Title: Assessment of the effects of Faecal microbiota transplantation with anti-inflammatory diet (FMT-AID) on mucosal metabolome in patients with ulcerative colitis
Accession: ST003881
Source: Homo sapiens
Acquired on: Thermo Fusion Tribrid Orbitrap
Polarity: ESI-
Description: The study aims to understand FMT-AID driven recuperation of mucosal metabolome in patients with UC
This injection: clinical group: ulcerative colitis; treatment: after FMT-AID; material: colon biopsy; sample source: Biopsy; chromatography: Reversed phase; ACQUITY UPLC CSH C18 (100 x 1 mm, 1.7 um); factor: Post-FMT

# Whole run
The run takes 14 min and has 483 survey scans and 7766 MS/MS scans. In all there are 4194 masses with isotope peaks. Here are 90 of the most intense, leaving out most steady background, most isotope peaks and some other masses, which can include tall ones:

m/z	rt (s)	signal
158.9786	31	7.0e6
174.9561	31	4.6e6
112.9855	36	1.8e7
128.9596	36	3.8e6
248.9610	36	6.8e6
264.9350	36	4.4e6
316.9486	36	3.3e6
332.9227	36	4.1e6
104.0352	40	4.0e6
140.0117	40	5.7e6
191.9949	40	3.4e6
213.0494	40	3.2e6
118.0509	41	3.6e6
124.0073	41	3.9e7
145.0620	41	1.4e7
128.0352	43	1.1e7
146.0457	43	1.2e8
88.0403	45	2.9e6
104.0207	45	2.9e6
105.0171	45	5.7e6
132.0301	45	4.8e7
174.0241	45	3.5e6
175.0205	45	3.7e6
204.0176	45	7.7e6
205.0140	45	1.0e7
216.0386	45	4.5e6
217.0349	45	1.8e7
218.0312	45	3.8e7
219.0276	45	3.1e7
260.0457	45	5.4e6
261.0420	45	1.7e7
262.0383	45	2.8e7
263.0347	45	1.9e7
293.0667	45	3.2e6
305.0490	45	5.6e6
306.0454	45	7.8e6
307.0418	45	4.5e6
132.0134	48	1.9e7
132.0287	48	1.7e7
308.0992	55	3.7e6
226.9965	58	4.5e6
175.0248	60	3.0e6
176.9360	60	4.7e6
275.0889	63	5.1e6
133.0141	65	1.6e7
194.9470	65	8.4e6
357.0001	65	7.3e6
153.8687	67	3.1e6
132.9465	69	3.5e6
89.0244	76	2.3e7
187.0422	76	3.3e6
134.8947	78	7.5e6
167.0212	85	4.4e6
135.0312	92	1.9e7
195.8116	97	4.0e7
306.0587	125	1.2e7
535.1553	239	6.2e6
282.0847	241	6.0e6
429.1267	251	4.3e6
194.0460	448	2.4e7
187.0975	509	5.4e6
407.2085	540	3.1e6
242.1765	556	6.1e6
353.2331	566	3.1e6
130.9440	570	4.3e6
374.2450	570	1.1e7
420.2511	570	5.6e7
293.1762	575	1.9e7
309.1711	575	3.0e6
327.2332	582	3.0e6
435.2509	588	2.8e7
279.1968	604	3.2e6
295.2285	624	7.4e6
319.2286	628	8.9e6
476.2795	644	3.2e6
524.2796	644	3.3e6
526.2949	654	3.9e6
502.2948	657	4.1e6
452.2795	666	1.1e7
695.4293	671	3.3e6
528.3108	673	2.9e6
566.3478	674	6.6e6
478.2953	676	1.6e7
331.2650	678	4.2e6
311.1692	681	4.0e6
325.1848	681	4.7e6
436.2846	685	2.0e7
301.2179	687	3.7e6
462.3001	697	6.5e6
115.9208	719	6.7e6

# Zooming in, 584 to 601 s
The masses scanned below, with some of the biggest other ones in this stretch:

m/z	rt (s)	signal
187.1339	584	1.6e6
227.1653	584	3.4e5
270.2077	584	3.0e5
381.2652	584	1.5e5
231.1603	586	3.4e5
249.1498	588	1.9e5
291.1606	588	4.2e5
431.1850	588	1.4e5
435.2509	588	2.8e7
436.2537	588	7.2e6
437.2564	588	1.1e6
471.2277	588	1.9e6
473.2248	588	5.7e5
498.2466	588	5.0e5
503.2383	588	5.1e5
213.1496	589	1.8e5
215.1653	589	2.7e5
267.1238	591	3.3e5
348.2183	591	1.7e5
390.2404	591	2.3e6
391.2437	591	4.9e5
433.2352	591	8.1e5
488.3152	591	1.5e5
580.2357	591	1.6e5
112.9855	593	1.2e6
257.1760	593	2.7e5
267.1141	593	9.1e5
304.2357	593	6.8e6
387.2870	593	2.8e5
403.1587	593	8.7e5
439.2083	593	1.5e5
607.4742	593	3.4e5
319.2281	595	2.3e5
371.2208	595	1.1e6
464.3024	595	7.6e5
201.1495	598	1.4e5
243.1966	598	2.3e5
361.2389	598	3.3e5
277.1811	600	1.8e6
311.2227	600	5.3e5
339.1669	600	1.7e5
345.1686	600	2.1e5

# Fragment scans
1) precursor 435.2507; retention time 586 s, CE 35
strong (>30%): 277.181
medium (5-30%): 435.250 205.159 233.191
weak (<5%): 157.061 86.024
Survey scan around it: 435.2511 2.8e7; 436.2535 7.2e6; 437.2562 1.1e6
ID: C23H35N2O6-; most likely C23H36N2O6 as [M-H]-. No structure assigned. (p = 0.97). Likely class: Carboxylic acids and derivatives.
Assigned peaks: 435.250 = precursor | 277.181 = C17H25O3- (C6H10N2O3 lost) | 233.191 = C16H25O- | 205.159 = C14H21O-
Structure candidates for C23H36N2O6 [M-H]-, most likely first: CC(C)(C)c1cc(CCC(=O)OCCNC(=O)C(=O)NCCO)cc(C(C)(C)C)c1O (in silico), p=21% | not listed, p=79%

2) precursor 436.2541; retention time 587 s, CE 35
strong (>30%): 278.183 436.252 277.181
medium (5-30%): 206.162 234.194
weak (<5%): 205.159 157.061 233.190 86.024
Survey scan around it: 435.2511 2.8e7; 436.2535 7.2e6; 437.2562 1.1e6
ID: C23H35N2O6-; most likely C23H36N2O6 as [M-H]-. No structure assigned. (p = 0.90) Likely class: Carboxylic acids and derivatives. The selected precursor is its M+1 isotope peak.

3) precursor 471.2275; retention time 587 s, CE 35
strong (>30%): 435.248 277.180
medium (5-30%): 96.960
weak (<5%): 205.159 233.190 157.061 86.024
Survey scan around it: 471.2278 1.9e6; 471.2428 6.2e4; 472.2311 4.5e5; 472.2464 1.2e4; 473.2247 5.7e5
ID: Appears at about the same time as scan 1, and the two masses fit one molecule, C23H36N2O6, as [M-H]- there and [M+Cl]- here. The ion is then C23H36ClN2O6-.
Assigned peaks: 435.248 = C23H35N2O6- (HCl lost) | 277.180 = C17H25O3- (C6H11ClN2O3 lost) | 233.190 = C16H25O- | 205.159 = C14H21O-
Structure candidates for C23H36N2O6 [M+Cl]-, most likely first: CC(C)(C)c1cc(CCC(=O)OCCNC(=O)C(=O)NCCO)cc(C(C)(C)C)c1O (in silico), p=21% | not listed, p=79%

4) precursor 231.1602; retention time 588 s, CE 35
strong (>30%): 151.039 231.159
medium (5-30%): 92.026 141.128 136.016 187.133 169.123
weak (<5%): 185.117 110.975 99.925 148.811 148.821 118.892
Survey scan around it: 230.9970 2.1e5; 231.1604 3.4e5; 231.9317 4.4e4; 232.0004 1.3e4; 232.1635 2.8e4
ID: Tentative composition C12H23O4-. Some main peaks are unassigned, so the spectrum may be mixed.

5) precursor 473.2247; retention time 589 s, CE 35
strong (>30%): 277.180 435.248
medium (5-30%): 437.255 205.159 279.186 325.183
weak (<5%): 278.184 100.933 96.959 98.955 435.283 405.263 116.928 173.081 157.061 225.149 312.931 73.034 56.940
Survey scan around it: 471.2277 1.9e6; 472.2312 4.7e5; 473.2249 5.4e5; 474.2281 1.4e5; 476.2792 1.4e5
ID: C23H36ClN2O6-; most likely C23H36N2O6 as [M+Cl]-. No structure assigned. The selected precursor is its M+2 isotope peak. (p = 0.82)

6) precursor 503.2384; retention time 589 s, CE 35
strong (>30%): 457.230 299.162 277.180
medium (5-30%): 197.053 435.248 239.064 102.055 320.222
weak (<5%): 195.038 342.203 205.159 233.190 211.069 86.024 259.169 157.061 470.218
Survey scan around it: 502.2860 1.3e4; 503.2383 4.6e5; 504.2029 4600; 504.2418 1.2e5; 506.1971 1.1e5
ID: Appears at about the same time as scan 1, and the two masses fit one molecule, C23H36N2O6, as [M-H]- there and [M-H+HCOONa]- here. The ion is then C24H36N2NaO8-.
Assigned peaks: 457.230 = C23H34N2NaO6- (CH2O2 lost) | 435.248 = C23H35N2O6- (CHNaO2 lost) | 320.222 = C19H30NO3- (C5H6NNaO5 lost) | 299.162 = C17H24NaO3- | 277.180 = C17H25O3- | 239.064 = C8H12N2NaO5- | 197.053 = C6H10N2NaO4- | 195.038 = C6H8N2NaO4- | 102.055 = C4H8NO2-

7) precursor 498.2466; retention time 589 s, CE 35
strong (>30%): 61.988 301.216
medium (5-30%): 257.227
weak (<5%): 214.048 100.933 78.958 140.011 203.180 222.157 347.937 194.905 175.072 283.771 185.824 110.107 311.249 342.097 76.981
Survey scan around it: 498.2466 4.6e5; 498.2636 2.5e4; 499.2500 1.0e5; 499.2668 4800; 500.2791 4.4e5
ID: Appears at about the same time as scan 1, and the two masses fit one molecule, C23H36N2O6, as [M-H]- there and [M+NO3]- here. Going by this scan only: Tentative composition C26H35F3NO5-. Another ion of the same compound would help confirm this. (p = 0.52)

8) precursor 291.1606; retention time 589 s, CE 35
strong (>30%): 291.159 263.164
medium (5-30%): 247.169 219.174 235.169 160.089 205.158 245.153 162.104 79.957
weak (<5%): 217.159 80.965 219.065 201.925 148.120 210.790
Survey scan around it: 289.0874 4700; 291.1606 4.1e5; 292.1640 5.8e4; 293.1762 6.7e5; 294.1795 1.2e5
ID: Composition C17H23O4-; not identified further. (p = 1.00).
Assigned peaks: 291.159 = precursor | 263.164 = C16H23O3- (CO lost) | 247.169 = C16H23O2- (CO2 lost) | 245.153 = C16H21O2- (CH2O2 lost) | 235.169 = C15H23O2- (C2O2 lost) | 219.174 = C15H23O- (C2O3 lost) | 205.158 = C14H21O- (C3H2O3 lost)

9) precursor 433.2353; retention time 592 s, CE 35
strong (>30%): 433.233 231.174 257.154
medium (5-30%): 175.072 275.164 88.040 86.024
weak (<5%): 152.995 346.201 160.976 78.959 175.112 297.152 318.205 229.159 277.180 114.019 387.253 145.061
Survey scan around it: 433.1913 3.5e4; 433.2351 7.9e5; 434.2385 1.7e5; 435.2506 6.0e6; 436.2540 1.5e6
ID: Tentative composition C23H33N2O6-. (p = 0.84).
Assigned peaks: 433.233 = precursor | 346.201 = C20H28NO4- (C3H5NO2 lost) | 275.164 = C17H23O3- (C6H10N2O3 lost) | 257.154 = C17H21O2- (C6H12N2O4 lost) | 231.174 = C16H23O- | 175.072 = C6H11N2O4- | 88.040 = C3H6NO2- | 86.024 = C3H4NO2-

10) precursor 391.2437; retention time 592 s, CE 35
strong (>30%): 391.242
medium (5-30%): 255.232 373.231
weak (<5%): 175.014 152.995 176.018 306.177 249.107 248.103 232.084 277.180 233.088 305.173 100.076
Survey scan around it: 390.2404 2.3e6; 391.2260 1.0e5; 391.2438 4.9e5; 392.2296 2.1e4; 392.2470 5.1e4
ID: Tentative composition C21H32N3O4-. The selected precursor is its M+1 isotope peak.

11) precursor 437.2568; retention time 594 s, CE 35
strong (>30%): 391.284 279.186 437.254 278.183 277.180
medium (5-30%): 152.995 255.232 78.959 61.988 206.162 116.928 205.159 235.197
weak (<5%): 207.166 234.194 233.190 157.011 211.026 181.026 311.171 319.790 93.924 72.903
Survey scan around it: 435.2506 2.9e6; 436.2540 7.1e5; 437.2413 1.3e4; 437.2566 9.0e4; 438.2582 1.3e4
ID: Tentative composition C23H35N2O6-. The selected precursor is its M+2 isotope peak.

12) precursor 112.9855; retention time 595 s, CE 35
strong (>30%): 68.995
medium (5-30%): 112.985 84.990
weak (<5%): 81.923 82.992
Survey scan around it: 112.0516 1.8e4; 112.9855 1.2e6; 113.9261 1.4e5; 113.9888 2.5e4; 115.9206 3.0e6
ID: C2F3O2-; most likely C2HF3O2 as [M-H]-. No structure assigned. (p = 0.92). Likely class: Carboxylic acids and derivatives. This scan alone may not settle the call.
Assigned peaks: 112.985 = precursor | 84.990 = CF3O- (CO lost) | 68.995 = CF3- (CO2 lost)
Structure candidates for C2HF3O2 [M-H]-, most likely first: Trifluoroacetic acid, O=C(O)C(F)(F)F, p=44% | 2,2-difluoro-2-hydroxyacetyl fluoride, O=C(F)C(O)(F)F, p=12% | difluoromethyl carbonofluoridate, O=C(F)OC(F)F, p=3% | not listed, p=41%

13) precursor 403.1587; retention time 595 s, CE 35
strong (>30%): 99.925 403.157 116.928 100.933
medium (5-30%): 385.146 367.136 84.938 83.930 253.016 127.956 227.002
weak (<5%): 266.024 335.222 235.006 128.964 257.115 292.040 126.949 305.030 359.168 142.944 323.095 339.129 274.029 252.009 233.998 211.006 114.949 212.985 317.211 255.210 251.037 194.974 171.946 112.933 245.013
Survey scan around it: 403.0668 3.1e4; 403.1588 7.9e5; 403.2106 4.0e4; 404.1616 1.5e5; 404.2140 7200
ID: Reads as iron adduct ion (FeC18H34NO3Cl-). (p = 0.53)

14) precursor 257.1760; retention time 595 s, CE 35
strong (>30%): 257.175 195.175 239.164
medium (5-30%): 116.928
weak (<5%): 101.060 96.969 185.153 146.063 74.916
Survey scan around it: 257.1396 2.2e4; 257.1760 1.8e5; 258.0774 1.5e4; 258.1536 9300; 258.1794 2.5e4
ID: Likely the lipid FA 14:1;O2 (C14H26O4, [M-H]-). (p = 0.74).
Assigned peaks: 257.175 = precursor | 239.164 = C14H23O3- (H2O lost) | 195.175 = C13H23O- (CH2O3 lost) | 101.060 = C5H9O2- (C9H16O2 lost)

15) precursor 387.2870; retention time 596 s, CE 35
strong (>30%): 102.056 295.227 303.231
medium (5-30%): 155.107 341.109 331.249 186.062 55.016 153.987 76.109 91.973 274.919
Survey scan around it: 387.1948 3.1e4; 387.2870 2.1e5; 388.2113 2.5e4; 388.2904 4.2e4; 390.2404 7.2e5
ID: Tentative composition C20H39N2O5-. This scan alone may not settle the call. (p = 0.73).
Assigned peaks: 331.249 = C18H35O5- (C2H4N2 lost) | 295.227 = C18H31O3- (C2H8N2O2 lost) | 155.107 = C9H15O2- | 102.056 = C4H8NO2-
Structure candidates for C19H38N2O3 [M+HCOO]-, most likely first: Lauramidopropyl betaine, CCCCCCCCCCCC(=O)NCCC[N+](C)(C)CC(=O)[O-], p=22% | not listed, p=78%

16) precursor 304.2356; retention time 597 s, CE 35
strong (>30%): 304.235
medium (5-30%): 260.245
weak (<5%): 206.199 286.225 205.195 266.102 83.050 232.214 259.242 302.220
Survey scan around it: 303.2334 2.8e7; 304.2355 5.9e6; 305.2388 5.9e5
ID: Precursor loses H2O to 286.225, CO2 to 260.245.

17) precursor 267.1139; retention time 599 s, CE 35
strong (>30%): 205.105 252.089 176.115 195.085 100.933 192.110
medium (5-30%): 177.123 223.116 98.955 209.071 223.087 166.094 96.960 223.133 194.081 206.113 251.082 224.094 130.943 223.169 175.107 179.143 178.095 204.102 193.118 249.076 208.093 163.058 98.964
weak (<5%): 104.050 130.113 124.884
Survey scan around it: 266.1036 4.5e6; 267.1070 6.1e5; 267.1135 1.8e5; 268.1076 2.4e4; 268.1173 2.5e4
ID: Candidate ion formulas, none certain: C8H19N4O4S-, score 0.30. The spectrum may be mixed.

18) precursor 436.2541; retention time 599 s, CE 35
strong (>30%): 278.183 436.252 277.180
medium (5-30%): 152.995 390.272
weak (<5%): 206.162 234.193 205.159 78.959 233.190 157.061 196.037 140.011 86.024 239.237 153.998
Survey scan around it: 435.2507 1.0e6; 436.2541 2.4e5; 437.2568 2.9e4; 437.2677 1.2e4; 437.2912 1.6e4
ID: C23H35N2O6-; most likely C23H36N2O6 as [M-H]-. No structure assigned. (p = 0.90) Likely class: Carboxylic acids and derivatives. The selected precursor is its M+1 isotope peak.

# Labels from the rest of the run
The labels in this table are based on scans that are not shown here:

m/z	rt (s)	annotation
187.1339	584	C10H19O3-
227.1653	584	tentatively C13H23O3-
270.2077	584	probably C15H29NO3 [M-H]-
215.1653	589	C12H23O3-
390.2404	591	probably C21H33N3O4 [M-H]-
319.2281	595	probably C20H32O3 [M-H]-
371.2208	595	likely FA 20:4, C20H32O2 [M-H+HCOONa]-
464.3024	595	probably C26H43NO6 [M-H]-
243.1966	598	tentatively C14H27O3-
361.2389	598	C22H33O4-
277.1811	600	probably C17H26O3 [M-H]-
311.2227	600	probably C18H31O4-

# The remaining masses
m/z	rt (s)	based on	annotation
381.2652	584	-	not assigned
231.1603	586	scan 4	tentatively C12H23O4- (the spectrum may be mixed)
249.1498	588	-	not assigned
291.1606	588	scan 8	C17H23O4-
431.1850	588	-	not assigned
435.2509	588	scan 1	probably C23H36N2O6 [M-H]-
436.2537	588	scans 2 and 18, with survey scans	probably an isotope peak of 435.2509
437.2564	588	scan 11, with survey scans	probably an isotope peak of 435.2509
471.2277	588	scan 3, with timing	probably [M+Cl]- of the molecule that gives 435.2509 (C23H36N2O6)
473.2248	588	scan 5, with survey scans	probably an isotope peak of 471.2277
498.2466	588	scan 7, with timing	tentatively C26H35F3NO5-, though it may just be [M+NO3]- of the molecule that gives 435.2509 (C23H36N2O6)
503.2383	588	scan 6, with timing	probably [M-H+HCOONa]- of the molecule that gives 435.2509 (C23H36N2O6)
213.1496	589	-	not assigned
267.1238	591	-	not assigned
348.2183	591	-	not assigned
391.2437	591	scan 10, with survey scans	probably an isotope peak of 390.2404
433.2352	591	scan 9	tentatively C23H33N2O6-
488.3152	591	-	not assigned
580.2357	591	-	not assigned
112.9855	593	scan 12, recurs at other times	probably C2HF3O2 [M-H]- (perhaps background, or a peak's tail)
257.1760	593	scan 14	likely FA 14:1;O2, C14H26O4 [M-H]-
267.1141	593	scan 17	not assigned
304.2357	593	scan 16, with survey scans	probably an isotope peak of 303.2334
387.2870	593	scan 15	tentatively C20H39N2O5-
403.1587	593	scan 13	probably an iron adduct ion
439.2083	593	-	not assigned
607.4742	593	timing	probably [2M-H]- of the molecule that gives 371.2208 (likely FA 20:4)
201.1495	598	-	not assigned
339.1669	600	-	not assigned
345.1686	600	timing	probably [M-H+HCOONa]- of the molecule that gives 277.1811 (C17H26O3)

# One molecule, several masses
- At 588 s, 3 masses probably come from one molecule, C23H36N2O6: 435.2509 [M-H]-, 471.2277 [M+Cl]- and 503.2383 [M-H+HCOONa]-.
- At 595 s, 2 masses probably come from one molecule, likely FA 20:4 (C20H32O2): 371.2208 [M-H+HCOONa]- and 607.4742 [2M-H]-.
- At 600 s, 2 masses probably come from one molecule, C17H26O3: 277.1811 [M-H]- and 345.1686 [M-H+HCOONa]-.